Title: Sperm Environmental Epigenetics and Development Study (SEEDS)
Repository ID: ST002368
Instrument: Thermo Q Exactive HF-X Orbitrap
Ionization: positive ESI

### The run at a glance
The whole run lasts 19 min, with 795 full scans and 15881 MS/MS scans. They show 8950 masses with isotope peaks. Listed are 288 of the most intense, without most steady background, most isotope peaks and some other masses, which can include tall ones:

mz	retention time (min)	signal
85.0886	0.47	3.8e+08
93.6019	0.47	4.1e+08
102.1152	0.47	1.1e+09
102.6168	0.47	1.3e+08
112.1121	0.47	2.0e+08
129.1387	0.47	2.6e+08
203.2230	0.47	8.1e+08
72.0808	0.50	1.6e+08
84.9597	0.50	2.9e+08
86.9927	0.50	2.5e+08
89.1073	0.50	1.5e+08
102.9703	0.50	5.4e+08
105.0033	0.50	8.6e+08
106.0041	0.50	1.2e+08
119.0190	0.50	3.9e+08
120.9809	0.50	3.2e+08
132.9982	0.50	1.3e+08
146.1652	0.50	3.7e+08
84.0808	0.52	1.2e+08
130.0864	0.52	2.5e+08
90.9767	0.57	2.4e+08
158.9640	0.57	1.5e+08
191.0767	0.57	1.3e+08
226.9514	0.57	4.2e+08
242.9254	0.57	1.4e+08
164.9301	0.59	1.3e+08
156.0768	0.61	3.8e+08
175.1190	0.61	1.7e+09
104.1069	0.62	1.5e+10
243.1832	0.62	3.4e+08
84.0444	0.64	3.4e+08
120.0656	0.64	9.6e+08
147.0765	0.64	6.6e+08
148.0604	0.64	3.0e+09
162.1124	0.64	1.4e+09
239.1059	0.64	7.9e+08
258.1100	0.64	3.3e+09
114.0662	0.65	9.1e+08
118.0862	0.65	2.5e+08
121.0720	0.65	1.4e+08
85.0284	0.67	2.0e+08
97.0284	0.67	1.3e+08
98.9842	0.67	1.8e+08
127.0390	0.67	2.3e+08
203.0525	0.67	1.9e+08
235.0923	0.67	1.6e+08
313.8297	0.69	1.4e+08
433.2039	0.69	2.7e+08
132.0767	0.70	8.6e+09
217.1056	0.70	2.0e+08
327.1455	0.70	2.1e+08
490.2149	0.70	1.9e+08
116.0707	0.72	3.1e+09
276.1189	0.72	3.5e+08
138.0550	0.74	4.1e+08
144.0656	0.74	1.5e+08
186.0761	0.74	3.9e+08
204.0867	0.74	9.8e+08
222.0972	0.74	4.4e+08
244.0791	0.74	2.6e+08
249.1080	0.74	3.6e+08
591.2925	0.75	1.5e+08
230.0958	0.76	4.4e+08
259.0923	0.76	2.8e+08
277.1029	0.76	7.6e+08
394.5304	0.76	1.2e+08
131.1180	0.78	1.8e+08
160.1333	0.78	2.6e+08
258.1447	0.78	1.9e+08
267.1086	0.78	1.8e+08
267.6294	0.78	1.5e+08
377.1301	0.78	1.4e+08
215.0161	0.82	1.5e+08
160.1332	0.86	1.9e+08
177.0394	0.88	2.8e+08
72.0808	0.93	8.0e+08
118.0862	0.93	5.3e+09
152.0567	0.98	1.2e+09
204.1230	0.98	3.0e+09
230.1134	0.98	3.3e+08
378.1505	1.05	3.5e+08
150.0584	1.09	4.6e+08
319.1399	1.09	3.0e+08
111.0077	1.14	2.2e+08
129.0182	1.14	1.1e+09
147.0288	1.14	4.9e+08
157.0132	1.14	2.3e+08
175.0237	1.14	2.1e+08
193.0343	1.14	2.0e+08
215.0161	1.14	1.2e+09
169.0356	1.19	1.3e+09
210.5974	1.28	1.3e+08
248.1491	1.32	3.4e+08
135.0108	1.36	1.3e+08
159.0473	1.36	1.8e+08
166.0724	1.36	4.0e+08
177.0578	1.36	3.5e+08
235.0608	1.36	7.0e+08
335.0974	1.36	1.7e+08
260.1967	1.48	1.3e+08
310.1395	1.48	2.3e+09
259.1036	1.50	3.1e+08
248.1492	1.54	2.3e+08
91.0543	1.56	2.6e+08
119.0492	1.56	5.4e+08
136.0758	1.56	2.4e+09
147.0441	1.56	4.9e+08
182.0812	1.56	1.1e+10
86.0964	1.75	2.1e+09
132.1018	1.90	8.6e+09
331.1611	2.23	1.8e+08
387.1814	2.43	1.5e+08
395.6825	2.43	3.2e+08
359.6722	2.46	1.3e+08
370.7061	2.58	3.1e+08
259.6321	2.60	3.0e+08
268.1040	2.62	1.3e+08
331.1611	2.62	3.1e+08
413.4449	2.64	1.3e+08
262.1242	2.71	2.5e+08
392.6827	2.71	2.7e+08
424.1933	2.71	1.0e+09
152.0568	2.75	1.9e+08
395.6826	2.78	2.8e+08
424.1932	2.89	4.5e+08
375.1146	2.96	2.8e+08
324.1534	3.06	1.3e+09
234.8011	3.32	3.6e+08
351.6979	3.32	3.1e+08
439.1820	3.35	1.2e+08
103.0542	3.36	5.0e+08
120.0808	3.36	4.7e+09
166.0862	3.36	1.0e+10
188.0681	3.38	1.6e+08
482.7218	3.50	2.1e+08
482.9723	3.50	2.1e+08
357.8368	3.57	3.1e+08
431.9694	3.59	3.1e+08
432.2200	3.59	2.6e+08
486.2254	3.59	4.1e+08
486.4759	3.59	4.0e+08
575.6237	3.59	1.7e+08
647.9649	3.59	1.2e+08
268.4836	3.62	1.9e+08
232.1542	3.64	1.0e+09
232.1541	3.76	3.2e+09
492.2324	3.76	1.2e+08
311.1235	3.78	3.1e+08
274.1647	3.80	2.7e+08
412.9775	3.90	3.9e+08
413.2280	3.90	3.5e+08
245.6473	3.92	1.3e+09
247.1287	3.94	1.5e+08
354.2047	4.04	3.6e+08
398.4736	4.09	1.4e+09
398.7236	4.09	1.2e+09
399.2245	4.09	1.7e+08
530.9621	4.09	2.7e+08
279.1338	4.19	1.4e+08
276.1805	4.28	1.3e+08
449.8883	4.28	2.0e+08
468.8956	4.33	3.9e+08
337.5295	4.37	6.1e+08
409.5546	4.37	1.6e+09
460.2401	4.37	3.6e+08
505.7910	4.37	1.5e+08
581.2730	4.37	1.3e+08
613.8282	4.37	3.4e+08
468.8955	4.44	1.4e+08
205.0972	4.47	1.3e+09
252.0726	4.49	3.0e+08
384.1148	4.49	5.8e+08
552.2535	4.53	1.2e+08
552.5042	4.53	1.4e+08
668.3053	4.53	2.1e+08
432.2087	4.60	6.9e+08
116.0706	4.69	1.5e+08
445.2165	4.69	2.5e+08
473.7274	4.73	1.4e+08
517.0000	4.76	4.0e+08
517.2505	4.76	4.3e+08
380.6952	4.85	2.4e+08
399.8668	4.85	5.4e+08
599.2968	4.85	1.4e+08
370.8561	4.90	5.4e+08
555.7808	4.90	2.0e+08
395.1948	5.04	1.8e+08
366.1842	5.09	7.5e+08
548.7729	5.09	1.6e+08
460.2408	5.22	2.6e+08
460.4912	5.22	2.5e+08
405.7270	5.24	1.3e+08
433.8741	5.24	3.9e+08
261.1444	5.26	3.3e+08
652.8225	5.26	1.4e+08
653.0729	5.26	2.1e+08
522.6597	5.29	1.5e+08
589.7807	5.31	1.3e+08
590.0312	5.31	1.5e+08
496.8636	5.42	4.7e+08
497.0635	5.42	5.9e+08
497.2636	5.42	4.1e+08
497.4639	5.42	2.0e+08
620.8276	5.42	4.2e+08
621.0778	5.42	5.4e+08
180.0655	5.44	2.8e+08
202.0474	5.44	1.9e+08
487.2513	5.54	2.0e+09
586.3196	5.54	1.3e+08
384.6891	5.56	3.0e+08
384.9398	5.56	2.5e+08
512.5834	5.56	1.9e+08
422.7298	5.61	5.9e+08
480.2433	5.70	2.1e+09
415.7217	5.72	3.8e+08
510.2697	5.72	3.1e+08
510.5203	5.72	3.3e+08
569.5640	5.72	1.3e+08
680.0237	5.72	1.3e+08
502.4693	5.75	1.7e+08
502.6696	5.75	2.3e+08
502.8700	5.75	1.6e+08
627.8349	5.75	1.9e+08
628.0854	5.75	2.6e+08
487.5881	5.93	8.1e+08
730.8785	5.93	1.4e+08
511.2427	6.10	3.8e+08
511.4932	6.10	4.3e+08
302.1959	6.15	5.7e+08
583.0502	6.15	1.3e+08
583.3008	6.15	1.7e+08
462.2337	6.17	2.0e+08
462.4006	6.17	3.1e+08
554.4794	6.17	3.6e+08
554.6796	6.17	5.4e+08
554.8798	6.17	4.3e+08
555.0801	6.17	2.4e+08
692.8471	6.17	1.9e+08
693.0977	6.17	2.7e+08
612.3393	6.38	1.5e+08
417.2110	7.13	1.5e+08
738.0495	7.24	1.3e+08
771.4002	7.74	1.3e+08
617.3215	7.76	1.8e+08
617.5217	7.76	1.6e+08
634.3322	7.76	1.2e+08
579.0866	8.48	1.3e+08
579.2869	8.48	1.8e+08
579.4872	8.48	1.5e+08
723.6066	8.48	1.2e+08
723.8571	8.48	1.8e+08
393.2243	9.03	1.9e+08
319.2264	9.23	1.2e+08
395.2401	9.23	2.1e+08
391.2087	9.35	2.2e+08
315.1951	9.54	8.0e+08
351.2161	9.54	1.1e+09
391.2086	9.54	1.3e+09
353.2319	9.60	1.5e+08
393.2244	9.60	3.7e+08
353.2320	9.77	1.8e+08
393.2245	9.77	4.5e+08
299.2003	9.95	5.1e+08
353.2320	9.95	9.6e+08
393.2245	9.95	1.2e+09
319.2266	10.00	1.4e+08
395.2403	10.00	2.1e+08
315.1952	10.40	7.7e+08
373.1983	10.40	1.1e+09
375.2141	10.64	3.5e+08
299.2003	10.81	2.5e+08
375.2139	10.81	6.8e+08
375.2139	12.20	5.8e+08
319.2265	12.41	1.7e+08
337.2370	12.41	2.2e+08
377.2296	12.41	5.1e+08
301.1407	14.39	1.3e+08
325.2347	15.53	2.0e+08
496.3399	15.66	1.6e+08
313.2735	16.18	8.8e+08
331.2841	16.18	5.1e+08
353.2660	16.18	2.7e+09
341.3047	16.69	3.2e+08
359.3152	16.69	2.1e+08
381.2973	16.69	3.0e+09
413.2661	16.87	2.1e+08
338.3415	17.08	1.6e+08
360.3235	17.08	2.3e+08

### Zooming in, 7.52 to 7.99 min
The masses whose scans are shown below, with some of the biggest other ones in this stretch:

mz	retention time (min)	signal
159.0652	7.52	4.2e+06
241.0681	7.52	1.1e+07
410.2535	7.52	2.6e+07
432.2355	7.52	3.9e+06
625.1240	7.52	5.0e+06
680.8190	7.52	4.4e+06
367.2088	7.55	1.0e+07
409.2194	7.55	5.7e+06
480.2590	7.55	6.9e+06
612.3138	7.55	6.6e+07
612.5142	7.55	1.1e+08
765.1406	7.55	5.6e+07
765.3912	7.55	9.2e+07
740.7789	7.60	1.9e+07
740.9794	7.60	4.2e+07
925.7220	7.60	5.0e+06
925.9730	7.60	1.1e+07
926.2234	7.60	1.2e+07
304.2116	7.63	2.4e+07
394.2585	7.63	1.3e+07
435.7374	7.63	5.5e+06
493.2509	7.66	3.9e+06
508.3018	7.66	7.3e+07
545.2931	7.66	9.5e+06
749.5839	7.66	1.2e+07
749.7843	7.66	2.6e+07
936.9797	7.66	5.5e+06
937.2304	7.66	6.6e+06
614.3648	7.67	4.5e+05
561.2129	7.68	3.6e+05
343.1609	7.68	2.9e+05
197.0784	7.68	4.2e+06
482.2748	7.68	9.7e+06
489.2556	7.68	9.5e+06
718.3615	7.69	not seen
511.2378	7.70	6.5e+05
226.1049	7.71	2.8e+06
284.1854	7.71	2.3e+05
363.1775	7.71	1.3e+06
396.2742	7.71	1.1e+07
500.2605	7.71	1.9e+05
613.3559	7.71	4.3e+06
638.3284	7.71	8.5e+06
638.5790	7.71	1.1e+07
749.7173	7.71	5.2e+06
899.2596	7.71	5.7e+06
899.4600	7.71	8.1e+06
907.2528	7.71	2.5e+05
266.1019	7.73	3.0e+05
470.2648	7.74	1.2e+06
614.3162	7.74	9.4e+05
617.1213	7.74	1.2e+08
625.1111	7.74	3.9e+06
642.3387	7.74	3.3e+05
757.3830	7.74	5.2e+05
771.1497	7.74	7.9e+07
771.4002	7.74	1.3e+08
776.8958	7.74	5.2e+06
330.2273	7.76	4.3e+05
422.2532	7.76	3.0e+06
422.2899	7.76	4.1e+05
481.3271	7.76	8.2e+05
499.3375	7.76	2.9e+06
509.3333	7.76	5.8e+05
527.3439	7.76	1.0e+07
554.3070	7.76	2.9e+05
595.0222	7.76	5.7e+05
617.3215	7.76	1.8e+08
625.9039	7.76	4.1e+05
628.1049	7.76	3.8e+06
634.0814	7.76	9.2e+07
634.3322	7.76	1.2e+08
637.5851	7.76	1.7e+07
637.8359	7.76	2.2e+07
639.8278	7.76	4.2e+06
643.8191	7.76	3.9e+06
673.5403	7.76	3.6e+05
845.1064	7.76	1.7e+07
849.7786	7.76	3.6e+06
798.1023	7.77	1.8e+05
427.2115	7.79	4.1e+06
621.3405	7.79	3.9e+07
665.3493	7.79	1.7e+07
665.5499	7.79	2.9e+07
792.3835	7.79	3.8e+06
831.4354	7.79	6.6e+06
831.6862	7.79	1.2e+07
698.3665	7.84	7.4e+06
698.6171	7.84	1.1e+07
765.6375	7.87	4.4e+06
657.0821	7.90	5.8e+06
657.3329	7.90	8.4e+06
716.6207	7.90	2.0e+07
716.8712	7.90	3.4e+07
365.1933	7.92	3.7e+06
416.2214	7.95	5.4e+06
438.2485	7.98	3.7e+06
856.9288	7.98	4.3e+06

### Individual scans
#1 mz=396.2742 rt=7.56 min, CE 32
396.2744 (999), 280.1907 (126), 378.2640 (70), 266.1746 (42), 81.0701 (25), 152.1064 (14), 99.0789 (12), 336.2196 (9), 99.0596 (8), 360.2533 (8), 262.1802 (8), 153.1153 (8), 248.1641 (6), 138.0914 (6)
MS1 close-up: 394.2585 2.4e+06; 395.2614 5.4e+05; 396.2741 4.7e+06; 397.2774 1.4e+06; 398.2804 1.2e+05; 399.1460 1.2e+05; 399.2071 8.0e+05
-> Ion formula probably C22H38NO5+. Confidence 0.66.
Peak assignments:
  m/z 81.0701 C6H9+
  m/z 138.0914 C8H12NO+
  m/z 152.1064 C9H14NO+
  m/z 248.1641 C15H22NO2+
  m/z 262.1802 C16H24NO2+
  m/z 266.1746 C15H24NO3+
  m/z 280.1907 C16H26NO3+
  m/z 360.2533 C22H34NO3+ loss of 2 H2O
  m/z 378.2640 C22H36NO4+ loss of H2O
  m/z 396.2744 C22H38NO5+ precursor

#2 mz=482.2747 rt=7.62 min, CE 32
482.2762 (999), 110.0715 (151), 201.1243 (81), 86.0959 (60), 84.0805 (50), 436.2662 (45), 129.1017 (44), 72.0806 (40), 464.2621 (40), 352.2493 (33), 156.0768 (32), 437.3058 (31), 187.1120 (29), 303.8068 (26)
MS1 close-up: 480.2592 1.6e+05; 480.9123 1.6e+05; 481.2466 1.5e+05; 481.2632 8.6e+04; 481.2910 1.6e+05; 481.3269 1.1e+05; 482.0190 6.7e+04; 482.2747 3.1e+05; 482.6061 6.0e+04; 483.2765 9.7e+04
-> Ion formula C25H40NO8+; adduct and structure open. A better scan would help confirm this.

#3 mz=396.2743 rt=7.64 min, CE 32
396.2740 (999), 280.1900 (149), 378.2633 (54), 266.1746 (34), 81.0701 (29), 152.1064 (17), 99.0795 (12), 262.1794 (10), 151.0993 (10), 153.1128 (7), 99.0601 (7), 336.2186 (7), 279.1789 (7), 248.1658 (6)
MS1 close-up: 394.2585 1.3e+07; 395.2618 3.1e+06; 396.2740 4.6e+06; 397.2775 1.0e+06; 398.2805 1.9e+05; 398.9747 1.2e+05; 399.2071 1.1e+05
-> Ion formula probably C22H38NO5+. Confidence 0.66.
Peak assignments:
  m/z 81.0701 C6H9+
  m/z 152.1064 C9H14NO+
  m/z 262.1794 C16H24NO2+
  m/z 266.1746 C15H24NO3+
  m/z 280.1900 C16H26NO3+
  m/z 378.2633 C22H36NO4+ loss of H2O
  m/z 396.2740 C22H38NO5+ precursor

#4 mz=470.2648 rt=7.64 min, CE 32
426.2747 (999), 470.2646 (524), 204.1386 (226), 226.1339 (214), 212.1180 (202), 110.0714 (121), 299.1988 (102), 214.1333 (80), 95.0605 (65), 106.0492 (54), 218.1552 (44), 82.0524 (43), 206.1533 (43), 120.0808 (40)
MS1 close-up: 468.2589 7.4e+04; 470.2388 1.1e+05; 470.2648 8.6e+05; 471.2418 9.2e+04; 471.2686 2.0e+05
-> Ion formula probably C26H36N3O5+. Confidence 0.82.
Peak assignments:
  m/z 95.0605 C5H7N2+
  m/z 106.0492 C3H8NO3+
  m/z 110.0714 C5H8N3+
  m/z 120.0808 C8H10N+
  m/z 204.1386 C13H18NO+
  m/z 206.1533 C13H20NO+
  m/z 212.1180 C13H14N3+
  m/z 214.1333 C13H16N3+
  m/z 226.1339 C14H16N3+
  m/z 299.1988 C18H25N3O+•
  m/z 426.2747 C25H36N3O3+ loss of CO2
  m/z 470.2646 C26H36N3O5+ precursor

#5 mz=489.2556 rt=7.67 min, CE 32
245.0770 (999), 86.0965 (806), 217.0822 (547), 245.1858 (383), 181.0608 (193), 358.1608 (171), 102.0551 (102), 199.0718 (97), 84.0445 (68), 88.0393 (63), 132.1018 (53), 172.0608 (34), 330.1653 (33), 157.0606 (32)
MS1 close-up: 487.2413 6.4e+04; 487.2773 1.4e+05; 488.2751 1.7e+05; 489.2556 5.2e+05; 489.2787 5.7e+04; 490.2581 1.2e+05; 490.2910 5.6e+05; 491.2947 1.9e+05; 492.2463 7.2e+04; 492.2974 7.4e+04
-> Ion C21H37N4O9+, likely [M+H]+ of C21H36N4O9; structure open. Confidence 1.00. Class: Polypeptides.
Peak assignments:
  m/z 84.0445 C4H6NO+
  m/z 86.0965 C5H12N+
  m/z 88.0393 C3H6NO2+
  m/z 102.0551 C4H8NO2+
  m/z 132.1018 C6H14NO2+
  m/z 181.0608 C8H9N2O3+
  m/z 199.0718 C8H11N2O4+
  m/z 217.0822 C8H13N2O5+
  m/z 245.0770 C9H13N2O6+
  m/z 245.1858 C12H25N2O3+
  m/z 358.1608 C15H24N3O7+

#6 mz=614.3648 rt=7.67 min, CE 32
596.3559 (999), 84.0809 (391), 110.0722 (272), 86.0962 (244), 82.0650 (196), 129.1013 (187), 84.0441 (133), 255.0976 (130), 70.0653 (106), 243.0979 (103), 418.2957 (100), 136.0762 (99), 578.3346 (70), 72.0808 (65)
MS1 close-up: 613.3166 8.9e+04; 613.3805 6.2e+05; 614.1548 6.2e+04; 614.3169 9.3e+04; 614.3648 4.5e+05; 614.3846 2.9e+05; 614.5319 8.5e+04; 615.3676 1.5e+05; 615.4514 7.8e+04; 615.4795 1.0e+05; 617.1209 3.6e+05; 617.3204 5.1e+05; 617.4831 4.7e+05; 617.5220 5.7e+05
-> Losses from the precursor: H2O to 596.3559. By mass alone: 136.0762 C8H10NO+, 86.0962 C5H12N+, 84.0809 C5H10N+, 84.0441 C4H6NO+, 82.0650 C5H8N+, 72.0808 C4H10N+, 70.0653 C4H8N+. Often a marker: 86.0962 (leucine or isoleucine immonium), 84.0809 (lysine or pipecolate immonium); isomers are possible. Formula candidates: C30H52N3O10+ 0.43. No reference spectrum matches. The spectrum may be mixed.

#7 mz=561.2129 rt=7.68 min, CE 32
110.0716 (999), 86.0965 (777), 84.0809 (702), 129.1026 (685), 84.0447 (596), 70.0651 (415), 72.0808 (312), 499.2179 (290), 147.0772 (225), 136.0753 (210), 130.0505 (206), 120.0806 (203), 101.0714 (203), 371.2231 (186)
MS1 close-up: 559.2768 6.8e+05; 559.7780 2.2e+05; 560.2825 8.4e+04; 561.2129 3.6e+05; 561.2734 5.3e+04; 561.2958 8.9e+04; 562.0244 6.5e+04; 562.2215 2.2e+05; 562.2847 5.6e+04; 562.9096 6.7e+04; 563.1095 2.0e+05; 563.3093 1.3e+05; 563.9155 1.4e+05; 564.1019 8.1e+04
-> By mass alone: 130.0505 C5H8NO3+, 129.1026 C6H13N2O+, 120.0806 C8H10N+, 110.0716 C5H8N3+, 101.0714 C4H9N2O+, 86.0965 C5H12N+, 84.0809 C5H10N+, 84.0447 C4H6NO+, 72.0808 C4H10N+, 70.0651 C4H8N+. Often a marker: 120.0806 (phenylalanine immonium), 110.0716 (histidine immonium), 86.0965 (leucine or isoleucine immonium); isomers are possible. Formula: undetermined. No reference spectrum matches.

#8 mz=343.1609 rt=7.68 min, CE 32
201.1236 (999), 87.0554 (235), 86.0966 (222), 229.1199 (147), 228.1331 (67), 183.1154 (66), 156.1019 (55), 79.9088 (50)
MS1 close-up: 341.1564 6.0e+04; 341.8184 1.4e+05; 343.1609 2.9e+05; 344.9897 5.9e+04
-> Ion formula probably C14H23N4O6+. Possibly formed in the source. Confidence 0.81.
Peak assignments:
  m/z 86.0966 C5H12N+
  m/z 87.0554 C3H7N2O+
  m/z 156.1019 C8H14NO2+
  m/z 201.1236 C9H17N2O3+

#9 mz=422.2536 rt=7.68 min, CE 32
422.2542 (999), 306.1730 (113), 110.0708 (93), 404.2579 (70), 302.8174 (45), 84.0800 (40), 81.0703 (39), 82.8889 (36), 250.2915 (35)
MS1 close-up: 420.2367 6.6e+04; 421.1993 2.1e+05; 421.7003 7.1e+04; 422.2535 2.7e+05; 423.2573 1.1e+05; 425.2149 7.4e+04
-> Ion formula probably C23H36NO6+. A better scan would help confirm this.

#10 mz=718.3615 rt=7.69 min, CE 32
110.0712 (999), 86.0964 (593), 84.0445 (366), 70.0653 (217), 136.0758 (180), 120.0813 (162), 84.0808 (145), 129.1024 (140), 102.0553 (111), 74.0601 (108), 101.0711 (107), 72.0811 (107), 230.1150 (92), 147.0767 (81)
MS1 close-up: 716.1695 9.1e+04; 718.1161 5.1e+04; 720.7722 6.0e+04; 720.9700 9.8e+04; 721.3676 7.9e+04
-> Ion formula probably C30H52N7O13+. A better scan would help confirm this. Confidence 0.89.
Peak assignments:
  m/z 70.0653 C4H8N+
  m/z 72.0811 C4H10N+
  m/z 74.0601 C3H8NO+
  m/z 84.0445 C4H6NO+
  m/z 84.0808 C5H10N+
  m/z 86.0964 C5H12N+
  m/z 101.0711 C4H9N2O+
  m/z 102.0553 C4H8NO2+
  m/z 110.0712 C5H8N3+
  m/z 120.0813 C8H10N+
  m/z 129.1024 C6H13N2O+
  m/z 136.0758 C8H10NO+
  m/z 147.0767 C5H11N2O3+
  m/z 230.1150 C10H12N7+

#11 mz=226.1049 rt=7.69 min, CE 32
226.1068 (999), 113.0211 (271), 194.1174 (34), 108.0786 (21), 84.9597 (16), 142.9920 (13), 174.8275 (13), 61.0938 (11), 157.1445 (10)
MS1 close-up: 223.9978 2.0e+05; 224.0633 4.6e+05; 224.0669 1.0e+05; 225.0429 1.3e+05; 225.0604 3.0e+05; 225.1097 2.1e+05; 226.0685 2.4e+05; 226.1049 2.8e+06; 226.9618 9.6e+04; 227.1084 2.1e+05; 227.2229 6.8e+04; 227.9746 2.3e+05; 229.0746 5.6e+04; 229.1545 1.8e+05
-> Formula candidates: C9H17NNaO4+ 0.16. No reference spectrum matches.

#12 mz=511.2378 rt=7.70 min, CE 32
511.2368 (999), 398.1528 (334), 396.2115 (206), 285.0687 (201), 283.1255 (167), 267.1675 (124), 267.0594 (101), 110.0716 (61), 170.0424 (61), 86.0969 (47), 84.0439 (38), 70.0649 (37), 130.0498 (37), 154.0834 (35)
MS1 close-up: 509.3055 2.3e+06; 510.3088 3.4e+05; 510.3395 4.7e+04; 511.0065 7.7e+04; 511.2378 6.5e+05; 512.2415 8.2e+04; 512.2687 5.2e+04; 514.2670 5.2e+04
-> Ion C21H36N4NaO9+, likely [M+Na]+ of C21H36N4O9; structure open. Confidence 0.99. Class: Polypeptides.
Peak assignments:
  m/z 70.0649 C4H8N+
  m/z 84.0439 C4H6NO+
  m/z 86.0969 C5H12N+
  m/z 110.0716 C5H8N3+
  m/z 130.0498 C5H8NO3+
  m/z 154.0834 C6H13NNaO2+
  m/z 170.0424 C5H9NNaO4+
  m/z 267.0594 C9H12N2NaO6+
  m/z 267.1675 C12H24N2NaO3+
  m/z 283.1255 C8H19N4O7+
  m/z 396.2115 C17H31N3NaO6+
  m/z 398.1528 C15H25N3NaO8+
  m/z 511.2368 C21H36N4NaO9+ precursor

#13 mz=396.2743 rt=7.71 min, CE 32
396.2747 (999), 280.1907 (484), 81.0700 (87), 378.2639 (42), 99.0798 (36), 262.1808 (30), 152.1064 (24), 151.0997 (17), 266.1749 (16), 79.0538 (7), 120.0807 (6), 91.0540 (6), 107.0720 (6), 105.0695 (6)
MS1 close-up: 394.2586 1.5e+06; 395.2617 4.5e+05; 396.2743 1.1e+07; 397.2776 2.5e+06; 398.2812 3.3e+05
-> Ion formula probably C22H38NO5+. Confidence 0.66.
Peak assignments:
  m/z 81.0700 C6H9+
  m/z 99.0798 C6H11O+
  m/z 152.1064 C9H14NO+
  m/z 262.1808 C16H24NO2+
  m/z 280.1907 C16H26NO3+
  m/z 378.2639 C22H36NO4+ loss of H2O
  m/z 396.2747 C22H38NO5+ precursor

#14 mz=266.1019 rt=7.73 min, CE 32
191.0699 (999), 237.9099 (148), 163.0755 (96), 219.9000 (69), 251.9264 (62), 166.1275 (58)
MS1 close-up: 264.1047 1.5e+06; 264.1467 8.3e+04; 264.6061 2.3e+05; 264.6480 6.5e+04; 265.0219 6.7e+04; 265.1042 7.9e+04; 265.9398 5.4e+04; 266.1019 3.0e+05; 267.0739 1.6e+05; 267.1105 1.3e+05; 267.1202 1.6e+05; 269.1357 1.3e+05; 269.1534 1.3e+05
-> Ion formula probably C13H16NO5+. Confidence 0.74.
Peak assignments:
  m/z 163.0755 C10H11O2+
  m/z 191.0699 C11H11O3+ loss of C2H5NO2

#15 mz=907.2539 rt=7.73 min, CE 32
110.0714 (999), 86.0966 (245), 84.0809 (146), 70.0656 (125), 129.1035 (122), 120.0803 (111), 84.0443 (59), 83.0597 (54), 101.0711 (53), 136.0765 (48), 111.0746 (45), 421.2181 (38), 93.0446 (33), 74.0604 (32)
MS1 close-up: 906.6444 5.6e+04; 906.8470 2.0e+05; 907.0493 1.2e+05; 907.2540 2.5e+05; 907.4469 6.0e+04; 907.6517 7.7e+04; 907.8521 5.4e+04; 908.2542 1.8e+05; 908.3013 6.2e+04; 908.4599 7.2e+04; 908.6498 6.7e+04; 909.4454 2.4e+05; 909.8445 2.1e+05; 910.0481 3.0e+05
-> By mass alone: 120.0803 C8H10N+, 110.0714 C5H8N3+, 101.0711 C4H9N2O+, 86.0966 C5H12N+, 84.0809 C5H10N+, 84.0443 C4H6NO+, 70.0656 C4H8N+. Often a marker: 110.0714 (histidine immonium), 86.0966 (leucine or isoleucine immonium); isomers are possible. Formula: undetermined. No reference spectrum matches. The spectrum may be mixed.

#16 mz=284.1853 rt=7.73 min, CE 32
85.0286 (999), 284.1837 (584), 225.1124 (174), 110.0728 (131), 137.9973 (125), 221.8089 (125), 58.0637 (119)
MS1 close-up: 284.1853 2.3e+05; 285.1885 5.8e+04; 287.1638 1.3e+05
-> Losses from the precursor: C3H9N to 225.1124. Formula candidates: C15H26NO4+ 0.58. If C15H26NO4+: assigned ions: 225.1124 C12H17O4+, 85.0286 C4H5O2+. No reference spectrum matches.

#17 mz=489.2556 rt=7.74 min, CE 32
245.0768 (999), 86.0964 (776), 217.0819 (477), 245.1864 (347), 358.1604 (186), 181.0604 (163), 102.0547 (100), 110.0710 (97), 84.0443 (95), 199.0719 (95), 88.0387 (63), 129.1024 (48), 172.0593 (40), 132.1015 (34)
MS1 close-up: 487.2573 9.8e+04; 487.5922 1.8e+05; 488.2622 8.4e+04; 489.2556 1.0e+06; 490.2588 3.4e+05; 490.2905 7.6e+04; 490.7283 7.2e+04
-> Ion C21H37N4O9+, likely [M+H]+ of C21H36N4O9; structure open. Confidence 1.00. Class: Polypeptides.
Peak assignments:
  m/z 84.0443 C4H6NO+
  m/z 86.0964 C5H12N+
  m/z 88.0387 C3H6NO2+
  m/z 102.0547 C4H8NO2+
  m/z 110.0710 C5H8N3+
  m/z 129.1024 C6H13N2O+
  m/z 181.0604 C8H9N2O3+
  m/z 199.0719 C8H11N2O4+
  m/z 217.0819 C8H13N2O5+
  m/z 245.0768 C9H13N2O6+
  m/z 245.1864 C12H25N2O3+
  m/z 358.1604 C15H24N3O7+

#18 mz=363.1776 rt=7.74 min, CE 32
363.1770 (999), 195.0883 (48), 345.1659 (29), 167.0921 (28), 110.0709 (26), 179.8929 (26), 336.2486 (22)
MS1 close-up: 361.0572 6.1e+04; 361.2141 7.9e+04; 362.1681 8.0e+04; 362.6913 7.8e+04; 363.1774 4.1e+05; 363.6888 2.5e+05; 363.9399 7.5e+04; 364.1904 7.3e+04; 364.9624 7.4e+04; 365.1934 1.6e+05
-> Ion formula probably C16H23N6O4+. Confidence 0.51.
Peak assignments:
  m/z 110.0709 C5H8N3+
  m/z 167.0921 C7H11N4O+
  m/z 195.0883 C8H11N4O2+
  m/z 345.1659 C16H21N6O3+ loss of H2O
  m/z 363.1770 C16H23N6O4+ precursor

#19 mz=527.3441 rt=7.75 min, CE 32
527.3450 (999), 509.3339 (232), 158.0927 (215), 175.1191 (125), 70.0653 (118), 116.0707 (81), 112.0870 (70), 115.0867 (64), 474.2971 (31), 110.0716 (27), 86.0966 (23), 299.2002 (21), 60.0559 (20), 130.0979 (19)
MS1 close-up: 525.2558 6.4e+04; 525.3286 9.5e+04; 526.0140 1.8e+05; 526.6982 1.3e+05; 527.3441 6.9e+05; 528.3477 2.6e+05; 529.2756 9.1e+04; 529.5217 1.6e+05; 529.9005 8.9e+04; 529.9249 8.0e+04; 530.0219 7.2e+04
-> Ion C26H47N4O7+, likely [M+H]+ of C26H46N4O7; structure open. Confidence 0.96.
Peak assignments:
  m/z 70.0653 C4H8N+
  m/z 86.0966 C5H12N+
  m/z 110.0716 C5H8N3+
  m/z 112.0870 C5H10N3+
  m/z 115.0867 C5H11N2O+
  m/z 116.0707 C5H10NO2+
  m/z 130.0979 C5H12N3O+
  m/z 158.0927 C6H12N3O2+
  m/z 175.1191 C6H15N4O2+
  m/z 474.2971 C26H40N3O5+ loss of 2 H2O + NH3
  m/z 509.3339 C26H45N4O6+ loss of H2O
  m/z 527.3450 C26H47N4O7+ precursor

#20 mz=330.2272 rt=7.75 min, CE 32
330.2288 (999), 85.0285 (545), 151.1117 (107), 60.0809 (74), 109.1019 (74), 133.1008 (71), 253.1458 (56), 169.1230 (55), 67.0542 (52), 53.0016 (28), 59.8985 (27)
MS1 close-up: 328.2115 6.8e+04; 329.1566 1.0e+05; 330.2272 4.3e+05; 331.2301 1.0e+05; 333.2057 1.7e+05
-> Level 3: CAR 10:1;O | C17H31NO5 | [M+H]+.
Peak assignments:
  m/z 53.0016 C3HO+
  m/z 60.0809 C3H10N+
  m/z 67.0542 C5H7+
  m/z 85.0285 C4H5O2+
  m/z 109.1019 C8H13+
  m/z 133.1008 C10H13+
  m/z 151.1117 C10H15O+
  m/z 169.1230 C10H17O2+
  m/z 330.2288 C17H32NO5+ precursor

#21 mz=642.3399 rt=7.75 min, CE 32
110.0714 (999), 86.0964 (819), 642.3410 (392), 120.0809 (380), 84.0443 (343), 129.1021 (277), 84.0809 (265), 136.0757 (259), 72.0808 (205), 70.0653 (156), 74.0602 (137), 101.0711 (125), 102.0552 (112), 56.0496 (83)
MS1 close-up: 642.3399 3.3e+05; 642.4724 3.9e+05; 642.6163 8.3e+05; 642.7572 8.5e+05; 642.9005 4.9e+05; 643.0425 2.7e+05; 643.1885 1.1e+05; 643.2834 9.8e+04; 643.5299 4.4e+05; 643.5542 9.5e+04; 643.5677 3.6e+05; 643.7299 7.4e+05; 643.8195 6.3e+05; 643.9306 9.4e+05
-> By mass alone: 136.0757 C8H10NO+, 129.1021 C6H13N2O+, 120.0809 C8H10N+, 110.0714 C5H8N3+, 102.0552 C4H8NO2+, 101.0711 C4H9N2O+, 86.0964 C5H12N+, 84.0809 C5H10N+, 84.0443 C4H6NO+, 74.0602 C3H8NO+, 72.0808 C4H10N+, 70.0653 C4H8N+, 56.0496 C3H6N+. Often a marker: 136.0757 (tyrosine immonium), 120.0809 (phenylalanine immonium), 110.0714 (histidine immonium); isomers are possible. Formula: undetermined. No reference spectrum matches. The spectrum may be mixed.

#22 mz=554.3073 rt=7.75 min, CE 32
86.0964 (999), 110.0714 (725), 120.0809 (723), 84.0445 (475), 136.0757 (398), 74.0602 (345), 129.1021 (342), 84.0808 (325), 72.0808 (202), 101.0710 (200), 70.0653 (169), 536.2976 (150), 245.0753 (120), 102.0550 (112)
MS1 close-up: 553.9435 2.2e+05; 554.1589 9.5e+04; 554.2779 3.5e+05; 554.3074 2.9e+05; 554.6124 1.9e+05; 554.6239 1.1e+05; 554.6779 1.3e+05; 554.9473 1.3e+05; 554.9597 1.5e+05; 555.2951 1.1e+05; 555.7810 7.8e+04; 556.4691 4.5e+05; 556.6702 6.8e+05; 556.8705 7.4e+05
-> Formula candidates: C27H44N3O9+ 0.59. If right, neutral C27H43N3O9, [M+H]+. If C27H44N3O9+: assigned product ions: 536.2976 C27H42N3O8+, 136.0757 C8H10NO+, 129.1021 C6H13N2O+, 120.0809 C8H10N+, 110.0714 C5H8N3+, 102.0550 C4H8NO2+, 101.0710 C4H9N2O+, 86.0964 C5H12N+, 84.0808 C5H10N+, 84.0445 C4H6NO+, 74.0602 C3H8NO+, 72.0808 C4H10N+, 70.0653 C4H8N+. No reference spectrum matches. The spectrum may be mixed.

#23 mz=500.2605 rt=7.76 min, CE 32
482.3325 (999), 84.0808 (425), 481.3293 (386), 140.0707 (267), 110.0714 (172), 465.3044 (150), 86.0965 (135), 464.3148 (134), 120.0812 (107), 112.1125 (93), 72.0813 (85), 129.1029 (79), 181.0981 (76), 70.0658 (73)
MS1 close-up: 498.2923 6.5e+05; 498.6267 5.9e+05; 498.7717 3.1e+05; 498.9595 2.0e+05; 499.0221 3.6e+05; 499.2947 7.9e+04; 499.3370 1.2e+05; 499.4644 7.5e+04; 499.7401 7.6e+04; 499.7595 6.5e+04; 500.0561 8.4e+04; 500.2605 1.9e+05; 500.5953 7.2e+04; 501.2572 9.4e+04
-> By mass alone: 140.0707 C7H10NO2+, 129.1029 C6H13N2O+, 120.0812 C8H10N+, 112.1125 C7H14N+, 110.0714 C5H8N3+, 86.0965 C5H12N+, 84.0808 C5H10N+, 72.0813 C4H10N+. Often a marker: 110.0714 (histidine immonium), 84.0808 (lysine or pipecolate immonium); isomers are possible. Formula: undetermined. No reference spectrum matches. The spectrum may be mixed.

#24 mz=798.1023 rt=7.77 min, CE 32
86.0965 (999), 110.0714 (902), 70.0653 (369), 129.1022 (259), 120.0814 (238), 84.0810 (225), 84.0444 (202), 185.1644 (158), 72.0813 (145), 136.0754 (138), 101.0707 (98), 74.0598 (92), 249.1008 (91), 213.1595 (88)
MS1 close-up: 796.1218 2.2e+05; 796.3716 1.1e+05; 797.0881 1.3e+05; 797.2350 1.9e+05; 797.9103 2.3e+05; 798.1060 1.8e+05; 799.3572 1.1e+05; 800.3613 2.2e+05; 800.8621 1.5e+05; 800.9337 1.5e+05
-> By mass alone: 136.0754 C8H10NO+, 129.1022 C6H13N2O+, 120.0814 C8H10N+, 110.0714 C5H8N3+, 101.0707 C4H9N2O+, 86.0965 C5H12N+, 84.0810 C5H10N+, 84.0444 C4H6NO+, 74.0598 C3H8NO+, 72.0813 C4H10N+, 70.0653 C4H8N+. Often a marker: 120.0814 (phenylalanine immonium), 110.0714 (histidine immonium), 86.0965 (leucine or isoleucine immonium); isomers are possible. Formula: undetermined. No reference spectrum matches. The spectrum may be mixed.

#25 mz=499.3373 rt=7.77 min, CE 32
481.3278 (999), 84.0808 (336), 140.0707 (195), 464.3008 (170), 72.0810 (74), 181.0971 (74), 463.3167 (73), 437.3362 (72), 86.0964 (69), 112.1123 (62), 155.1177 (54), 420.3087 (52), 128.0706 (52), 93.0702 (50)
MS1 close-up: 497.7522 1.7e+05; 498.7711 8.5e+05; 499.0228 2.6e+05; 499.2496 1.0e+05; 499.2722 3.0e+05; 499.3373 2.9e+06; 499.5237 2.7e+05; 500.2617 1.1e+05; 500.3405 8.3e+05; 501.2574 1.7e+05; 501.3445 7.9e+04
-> Ion formula probably C26H47N2O7+. Confidence 0.59.
Peak assignments:
  m/z 72.0810 C4H10N+
  m/z 84.0808 C5H10N+
  m/z 86.0964 C5H12N+
  m/z 93.0702 C7H9+
  m/z 112.1123 C7H14N+
  m/z 128.0706 C6H10NO2+
  m/z 140.0707 C7H10NO2+
  m/z 155.1177 C8H15N2O+
  m/z 181.0971 C9H13N2O2+
  m/z 437.3362 C25H45N2O4+ loss of CH2O3
  m/z 463.3167 C26H43N2O5+ loss of 2 H2O
  m/z 464.3008 C26H42NO6+ loss of H2O + NH3
  m/z 481.3278 C26H45N2O6+ loss of H2O

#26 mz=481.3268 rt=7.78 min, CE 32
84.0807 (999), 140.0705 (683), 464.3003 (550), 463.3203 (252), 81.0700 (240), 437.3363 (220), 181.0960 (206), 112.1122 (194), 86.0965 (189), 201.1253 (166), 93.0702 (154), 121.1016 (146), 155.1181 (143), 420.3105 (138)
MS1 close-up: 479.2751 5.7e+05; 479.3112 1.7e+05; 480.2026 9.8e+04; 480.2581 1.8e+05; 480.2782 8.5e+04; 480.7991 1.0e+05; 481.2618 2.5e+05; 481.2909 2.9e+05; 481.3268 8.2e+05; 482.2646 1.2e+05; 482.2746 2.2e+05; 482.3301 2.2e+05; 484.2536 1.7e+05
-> Ion formula probably C26H45N2O6+. Confidence 0.76.
Peak assignments:
  m/z 81.0700 C6H9+
  m/z 84.0807 C5H10N+
  m/z 86.0965 C5H12N+
  m/z 93.0702 C7H9+
  m/z 112.1122 C7H14N+
  m/z 121.1016 C9H13+
  m/z 140.0705 C7H10NO2+
  m/z 155.1181 C8H15N2O+
  m/z 420.3105 C25H42NO4+ loss of CH3NO2
  m/z 437.3363 C25H45N2O4+ loss of CO2
  m/z 464.3003 C26H42NO6+ loss of NH3

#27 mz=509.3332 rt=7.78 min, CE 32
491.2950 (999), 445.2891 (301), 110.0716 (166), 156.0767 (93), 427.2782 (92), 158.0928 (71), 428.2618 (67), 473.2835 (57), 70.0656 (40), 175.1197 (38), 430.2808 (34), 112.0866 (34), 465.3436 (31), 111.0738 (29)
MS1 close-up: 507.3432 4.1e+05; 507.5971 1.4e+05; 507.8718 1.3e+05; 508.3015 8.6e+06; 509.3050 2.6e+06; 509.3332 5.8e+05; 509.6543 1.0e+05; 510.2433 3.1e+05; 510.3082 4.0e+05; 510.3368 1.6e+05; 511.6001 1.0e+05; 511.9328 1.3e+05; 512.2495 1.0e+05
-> Appears at about the same time as scan 19, whose fragments include this mass, so it may be a piece formed before the scan. Going by this scan only: Ion formula probably C26H45N4O6+. Another ion of the same compound would help confirm this. The spectrum may be mixed.

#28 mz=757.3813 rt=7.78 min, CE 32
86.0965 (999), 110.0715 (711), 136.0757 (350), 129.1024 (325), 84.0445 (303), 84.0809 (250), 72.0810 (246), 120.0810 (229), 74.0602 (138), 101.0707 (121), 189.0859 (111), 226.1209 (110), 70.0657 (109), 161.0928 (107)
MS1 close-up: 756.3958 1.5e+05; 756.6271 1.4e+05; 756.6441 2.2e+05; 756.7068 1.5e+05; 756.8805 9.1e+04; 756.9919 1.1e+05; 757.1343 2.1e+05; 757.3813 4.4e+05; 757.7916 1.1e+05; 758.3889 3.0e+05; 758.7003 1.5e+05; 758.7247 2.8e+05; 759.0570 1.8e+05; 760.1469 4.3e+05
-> By mass alone: 161.0928 C6H13N2O3+, 136.0757 C8H10NO+, 129.1024 C6H13N2O+, 120.0810 C8H10N+, 110.0715 C5H8N3+, 101.0707 C4H9N2O+, 86.0965 C5H12N+, 84.0809 C5H10N+, 84.0445 C4H6NO+, 74.0602 C3H8NO+, 72.0810 C4H10N+, 70.0657 C4H8N+. Often a marker: 136.0757 (tyrosine immonium), 120.0810 (phenylalanine immonium), 110.0715 (histidine immonium); isomers are possible. Formula candidates: C29H54N10NaO12+ 0.14. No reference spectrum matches. The spectrum may be mixed.

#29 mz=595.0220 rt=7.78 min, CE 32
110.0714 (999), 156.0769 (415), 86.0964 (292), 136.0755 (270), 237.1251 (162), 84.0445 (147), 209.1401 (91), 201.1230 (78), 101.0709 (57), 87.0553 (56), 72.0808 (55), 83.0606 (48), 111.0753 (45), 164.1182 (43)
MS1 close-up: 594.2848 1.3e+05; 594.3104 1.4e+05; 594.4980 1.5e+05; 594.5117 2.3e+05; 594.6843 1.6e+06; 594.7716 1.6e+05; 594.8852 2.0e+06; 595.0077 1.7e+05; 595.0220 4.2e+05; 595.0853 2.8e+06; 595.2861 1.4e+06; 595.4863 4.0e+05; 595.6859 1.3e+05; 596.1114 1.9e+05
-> By mass alone: 156.0769 C6H10N3O2+, 136.0755 C8H10NO+, 110.0714 C5H8N3+, 101.0709 C4H9N2O+, 87.0553 C3H7N2O+, 86.0964 C5H12N+, 84.0445 C4H6NO+, 72.0808 C4H10N+. Often a marker: 136.0755 (tyrosine immonium), 110.0714 (histidine immonium), 86.0964 (leucine or isoleucine immonium); isomers are possible. Formula: undetermined. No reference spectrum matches. The spectrum may be mixed.

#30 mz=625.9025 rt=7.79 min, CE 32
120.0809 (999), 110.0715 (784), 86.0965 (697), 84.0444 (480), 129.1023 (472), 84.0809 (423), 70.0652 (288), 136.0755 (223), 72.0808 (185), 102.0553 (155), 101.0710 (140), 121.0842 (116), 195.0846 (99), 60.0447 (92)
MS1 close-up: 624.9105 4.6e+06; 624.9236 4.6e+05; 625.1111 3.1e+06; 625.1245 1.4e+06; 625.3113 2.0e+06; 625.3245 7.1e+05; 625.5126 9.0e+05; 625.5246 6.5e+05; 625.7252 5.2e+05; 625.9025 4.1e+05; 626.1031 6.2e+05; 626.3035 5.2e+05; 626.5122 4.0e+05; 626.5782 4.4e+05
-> By mass alone: 136.0755 C8H10NO+, 129.1023 C6H13N2O+, 120.0809 C8H10N+, 110.0715 C5H8N3+, 102.0553 C4H8NO2+, 101.0710 C4H9N2O+, 86.0965 C5H12N+, 84.0809 C5H10N+, 84.0444 C4H6NO+, 72.0808 C4H10N+, 70.0652 C4H8N+, 60.0447 C2H6NO+. Often a marker: 136.0755 (tyrosine immonium), 120.0809 (phenylalanine immonium), 110.0715 (histidine immonium); isomers are possible. Formula: undetermined. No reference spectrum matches. The spectrum may be mixed.

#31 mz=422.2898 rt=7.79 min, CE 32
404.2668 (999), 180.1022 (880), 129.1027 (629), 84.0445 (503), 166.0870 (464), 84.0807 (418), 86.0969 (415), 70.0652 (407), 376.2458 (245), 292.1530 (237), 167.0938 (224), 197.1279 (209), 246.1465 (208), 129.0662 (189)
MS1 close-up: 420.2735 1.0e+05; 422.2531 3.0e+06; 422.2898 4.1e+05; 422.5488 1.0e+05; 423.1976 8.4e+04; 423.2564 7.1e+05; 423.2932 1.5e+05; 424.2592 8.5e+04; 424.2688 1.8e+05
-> Ion formula probably C24H40NO5+. A better scan would help confirm this. Confidence 0.86. The spectrum may be mixed.
Peak assignments:
  m/z 70.0652 C4H8N+
  m/z 84.0445 C4H6NO+
  m/z 84.0807 C5H10N+
  m/z 86.0969 C5H12N+
  m/z 166.0870 C9H12NO2+
  m/z 167.0938 C9H13NO2+•
  m/z 180.1022 C10H14NO2+

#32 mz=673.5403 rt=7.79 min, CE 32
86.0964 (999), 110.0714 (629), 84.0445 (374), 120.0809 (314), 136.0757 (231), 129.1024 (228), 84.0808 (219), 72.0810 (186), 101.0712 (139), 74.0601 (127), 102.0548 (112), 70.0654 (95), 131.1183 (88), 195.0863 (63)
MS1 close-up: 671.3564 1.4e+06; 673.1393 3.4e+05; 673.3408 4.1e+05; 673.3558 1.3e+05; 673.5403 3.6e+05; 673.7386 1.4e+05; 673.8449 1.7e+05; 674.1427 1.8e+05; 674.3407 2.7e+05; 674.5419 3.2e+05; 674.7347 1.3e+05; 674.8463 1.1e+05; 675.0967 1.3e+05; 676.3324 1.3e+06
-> By mass alone: 136.0757 C8H10NO+, 131.1183 C6H15N2O+, 129.1024 C6H13N2O+, 120.0809 C8H10N+, 110.0714 C5H8N3+, 102.0548 C4H8NO2+, 101.0712 C4H9N2O+, 86.0964 C5H12N+, 84.0808 C5H10N+, 84.0445 C4H6NO+, 74.0601 C3H8NO+, 72.0810 C4H10N+, 70.0654 C4H8N+. Often a marker: 136.0757 (tyrosine immonium), 120.0809 (phenylalanine immonium), 110.0714 (histidine immonium); isomers are possible. Formula: undetermined. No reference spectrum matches. The spectrum may be mixed.

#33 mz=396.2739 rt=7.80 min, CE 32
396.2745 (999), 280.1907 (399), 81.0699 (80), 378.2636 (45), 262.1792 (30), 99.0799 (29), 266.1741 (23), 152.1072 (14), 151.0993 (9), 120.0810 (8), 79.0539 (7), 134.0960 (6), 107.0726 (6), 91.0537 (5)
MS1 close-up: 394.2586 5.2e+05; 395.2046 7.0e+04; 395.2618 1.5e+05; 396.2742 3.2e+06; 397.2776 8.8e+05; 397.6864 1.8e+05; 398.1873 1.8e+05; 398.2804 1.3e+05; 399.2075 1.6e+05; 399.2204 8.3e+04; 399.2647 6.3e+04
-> Ion formula probably C22H38NO5+. Confidence 0.66.
Peak assignments:
  m/z 81.0699 C6H9+
  m/z 99.0799 C6H11O+
  m/z 280.1907 C16H26NO3+
  m/z 378.2636 C22H36NO4+ loss of H2O
  m/z 396.2745 C22H38NO5+ precursor

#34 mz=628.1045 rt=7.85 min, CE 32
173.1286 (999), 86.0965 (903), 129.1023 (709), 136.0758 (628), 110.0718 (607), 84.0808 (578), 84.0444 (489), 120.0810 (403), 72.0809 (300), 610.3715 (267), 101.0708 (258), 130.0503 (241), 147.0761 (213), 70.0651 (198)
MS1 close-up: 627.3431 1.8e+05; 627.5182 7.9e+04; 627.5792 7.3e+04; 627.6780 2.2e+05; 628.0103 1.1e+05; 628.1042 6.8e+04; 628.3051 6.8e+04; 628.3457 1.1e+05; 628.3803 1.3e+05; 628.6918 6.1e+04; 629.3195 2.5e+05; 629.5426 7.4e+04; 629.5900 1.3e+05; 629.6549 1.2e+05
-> By mass alone: 173.1286 C8H17N2O2+, 147.0761 C5H11N2O3+, 136.0758 C8H10NO+, 130.0503 C5H8NO3+, 129.1023 C6H13N2O+, 120.0810 C8H10N+, 110.0718 C5H8N3+, 101.0708 C4H9N2O+, 86.0965 C5H12N+, 84.0808 C5H10N+, 84.0444 C4H6NO+, 72.0809 C4H10N+, 70.0651 C4H8N+. Often a marker: 136.0758 (tyrosine immonium), 120.0810 (phenylalanine immonium), 110.0718 (histidine immonium); isomers are possible. Formula candidates: C19H28N5O15P2+ 0.13. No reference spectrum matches. The spectrum may be mixed.

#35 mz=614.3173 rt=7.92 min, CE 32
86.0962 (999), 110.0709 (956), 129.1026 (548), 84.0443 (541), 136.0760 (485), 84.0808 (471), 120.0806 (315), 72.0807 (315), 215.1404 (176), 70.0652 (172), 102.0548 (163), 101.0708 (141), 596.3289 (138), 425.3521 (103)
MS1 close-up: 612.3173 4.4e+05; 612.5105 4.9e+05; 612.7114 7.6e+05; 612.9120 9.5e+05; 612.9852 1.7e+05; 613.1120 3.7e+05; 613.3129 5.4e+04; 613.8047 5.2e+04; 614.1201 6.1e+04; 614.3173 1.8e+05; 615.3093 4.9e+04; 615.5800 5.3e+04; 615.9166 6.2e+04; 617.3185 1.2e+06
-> By mass alone: 136.0760 C8H10NO+, 129.1026 C6H13N2O+, 120.0806 C8H10N+, 110.0709 C5H8N3+, 102.0548 C4H8NO2+, 101.0708 C4H9N2O+, 86.0962 C5H12N+, 84.0808 C5H10N+, 84.0443 C4H6NO+, 72.0807 C4H10N+, 70.0652 C4H8N+. Often a marker: 136.0760 (tyrosine immonium), 120.0806 (phenylalanine immonium), 110.0709 (histidine immonium); isomers are possible. Formula: undetermined. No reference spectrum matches.

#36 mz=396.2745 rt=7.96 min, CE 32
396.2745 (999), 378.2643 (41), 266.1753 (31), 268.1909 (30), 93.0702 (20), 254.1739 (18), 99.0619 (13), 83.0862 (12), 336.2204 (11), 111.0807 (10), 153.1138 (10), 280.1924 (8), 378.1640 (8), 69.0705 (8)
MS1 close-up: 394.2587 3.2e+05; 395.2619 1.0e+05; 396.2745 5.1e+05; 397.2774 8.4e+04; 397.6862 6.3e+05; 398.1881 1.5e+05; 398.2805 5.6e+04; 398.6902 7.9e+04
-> Ion formula C22H38NO5+; adduct and structure open. Confidence 0.99.
Peak assignments:
  m/z 69.0705 C5H9+
  m/z 83.0862 C6H11+
  m/z 93.0702 C7H9+
  m/z 111.0807 C7H11O+
  m/z 266.1753 C15H24NO3+
  m/z 268.1909 C15H26NO3+
  m/z 378.2643 C22H36NO4+ loss of H2O
  m/z 396.2745 C22H38NO5+ precursor

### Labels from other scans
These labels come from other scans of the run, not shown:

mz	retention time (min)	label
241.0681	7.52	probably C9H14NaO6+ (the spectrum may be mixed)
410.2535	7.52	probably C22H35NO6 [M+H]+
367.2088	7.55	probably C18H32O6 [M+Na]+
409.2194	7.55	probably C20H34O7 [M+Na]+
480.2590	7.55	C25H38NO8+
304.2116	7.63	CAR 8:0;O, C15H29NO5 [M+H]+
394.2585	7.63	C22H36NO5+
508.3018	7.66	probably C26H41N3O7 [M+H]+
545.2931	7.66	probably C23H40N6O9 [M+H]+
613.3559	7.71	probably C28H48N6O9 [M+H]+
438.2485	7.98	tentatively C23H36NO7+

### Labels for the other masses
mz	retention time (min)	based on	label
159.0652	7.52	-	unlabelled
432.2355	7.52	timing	probably [M+Na]+ of the molecule that gives 410.2535 (C22H35NO6)
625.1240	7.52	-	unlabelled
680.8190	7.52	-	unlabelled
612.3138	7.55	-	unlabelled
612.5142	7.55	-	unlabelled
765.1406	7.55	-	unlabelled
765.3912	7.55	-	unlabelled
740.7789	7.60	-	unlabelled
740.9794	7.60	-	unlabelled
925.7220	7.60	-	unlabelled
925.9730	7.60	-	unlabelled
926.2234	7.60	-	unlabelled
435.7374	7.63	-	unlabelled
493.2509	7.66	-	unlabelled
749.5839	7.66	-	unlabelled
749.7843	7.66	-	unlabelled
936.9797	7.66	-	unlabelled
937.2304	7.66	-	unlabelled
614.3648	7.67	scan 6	unlabelled
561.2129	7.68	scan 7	unlabelled
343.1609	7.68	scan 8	tentatively C14H23N4O6+
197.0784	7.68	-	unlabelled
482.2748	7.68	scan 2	probably C25H40NO8+
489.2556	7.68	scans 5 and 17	probably C21H36N4O9 [M+H]+
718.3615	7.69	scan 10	tentatively C30H52N7O13+ (not in the survey scan, so doubtful)
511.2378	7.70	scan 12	probably C21H36N4O9 [M+Na]+
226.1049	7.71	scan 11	unlabelled
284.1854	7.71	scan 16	unlabelled
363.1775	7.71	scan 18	tentatively C16H23N6O4+
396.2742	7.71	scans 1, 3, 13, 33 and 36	tentatively C22H38NO5+
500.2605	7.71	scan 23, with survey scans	probably an isotope peak of 498.2672
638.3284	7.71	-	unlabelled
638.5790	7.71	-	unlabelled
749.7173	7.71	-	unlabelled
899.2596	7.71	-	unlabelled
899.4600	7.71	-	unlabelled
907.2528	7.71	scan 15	unlabelled
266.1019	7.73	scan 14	tentatively C13H16NO5+
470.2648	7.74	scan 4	tentatively C26H36N3O5+
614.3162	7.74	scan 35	unlabelled
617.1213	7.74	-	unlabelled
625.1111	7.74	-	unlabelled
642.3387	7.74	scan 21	unlabelled
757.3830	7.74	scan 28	unlabelled
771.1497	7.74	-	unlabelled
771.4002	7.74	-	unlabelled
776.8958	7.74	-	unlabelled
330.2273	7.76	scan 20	CAR 10:1;O, C17H31NO5 [M+H]+
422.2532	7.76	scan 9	tentatively C23H36NO6+
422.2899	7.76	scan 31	tentatively C24H40NO5+ (the spectrum may be mixed)
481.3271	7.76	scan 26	tentatively C26H45N2O6+
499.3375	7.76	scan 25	tentatively C26H47N2O7+
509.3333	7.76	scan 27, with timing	C26H45N4O6+, probably an in-source fragment of the molecule that gives 527.3439 (C26H46N4O7)
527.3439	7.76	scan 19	probably C26H46N4O7 [M+H]+
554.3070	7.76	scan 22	unlabelled
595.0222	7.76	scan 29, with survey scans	probably an isotope peak of 594.6844
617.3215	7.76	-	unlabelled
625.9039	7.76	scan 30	unlabelled
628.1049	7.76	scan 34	unlabelled
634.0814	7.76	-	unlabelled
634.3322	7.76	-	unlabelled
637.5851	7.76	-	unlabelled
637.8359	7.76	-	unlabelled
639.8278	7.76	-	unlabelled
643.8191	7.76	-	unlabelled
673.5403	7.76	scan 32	unlabelled
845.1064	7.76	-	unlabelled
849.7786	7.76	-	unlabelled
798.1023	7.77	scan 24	unlabelled
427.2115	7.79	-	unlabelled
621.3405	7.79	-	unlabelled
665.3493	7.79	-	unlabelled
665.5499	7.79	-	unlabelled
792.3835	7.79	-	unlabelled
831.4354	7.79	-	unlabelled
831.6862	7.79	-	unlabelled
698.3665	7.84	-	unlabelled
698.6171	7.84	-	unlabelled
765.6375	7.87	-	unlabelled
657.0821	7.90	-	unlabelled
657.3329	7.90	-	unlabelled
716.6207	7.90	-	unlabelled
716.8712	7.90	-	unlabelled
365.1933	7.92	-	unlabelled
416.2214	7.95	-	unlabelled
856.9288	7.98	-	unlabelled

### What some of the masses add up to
- At 7.52 min, 2 masses probably come from one molecule, C22H35NO6: 410.2535 [M+H]+ and 432.2355 [M+Na]+.
- At 7.76 min, 2 masses probably come from one molecule, C26H46N4O7: 527.3439 [M+H]+ and 509.3333 fragment.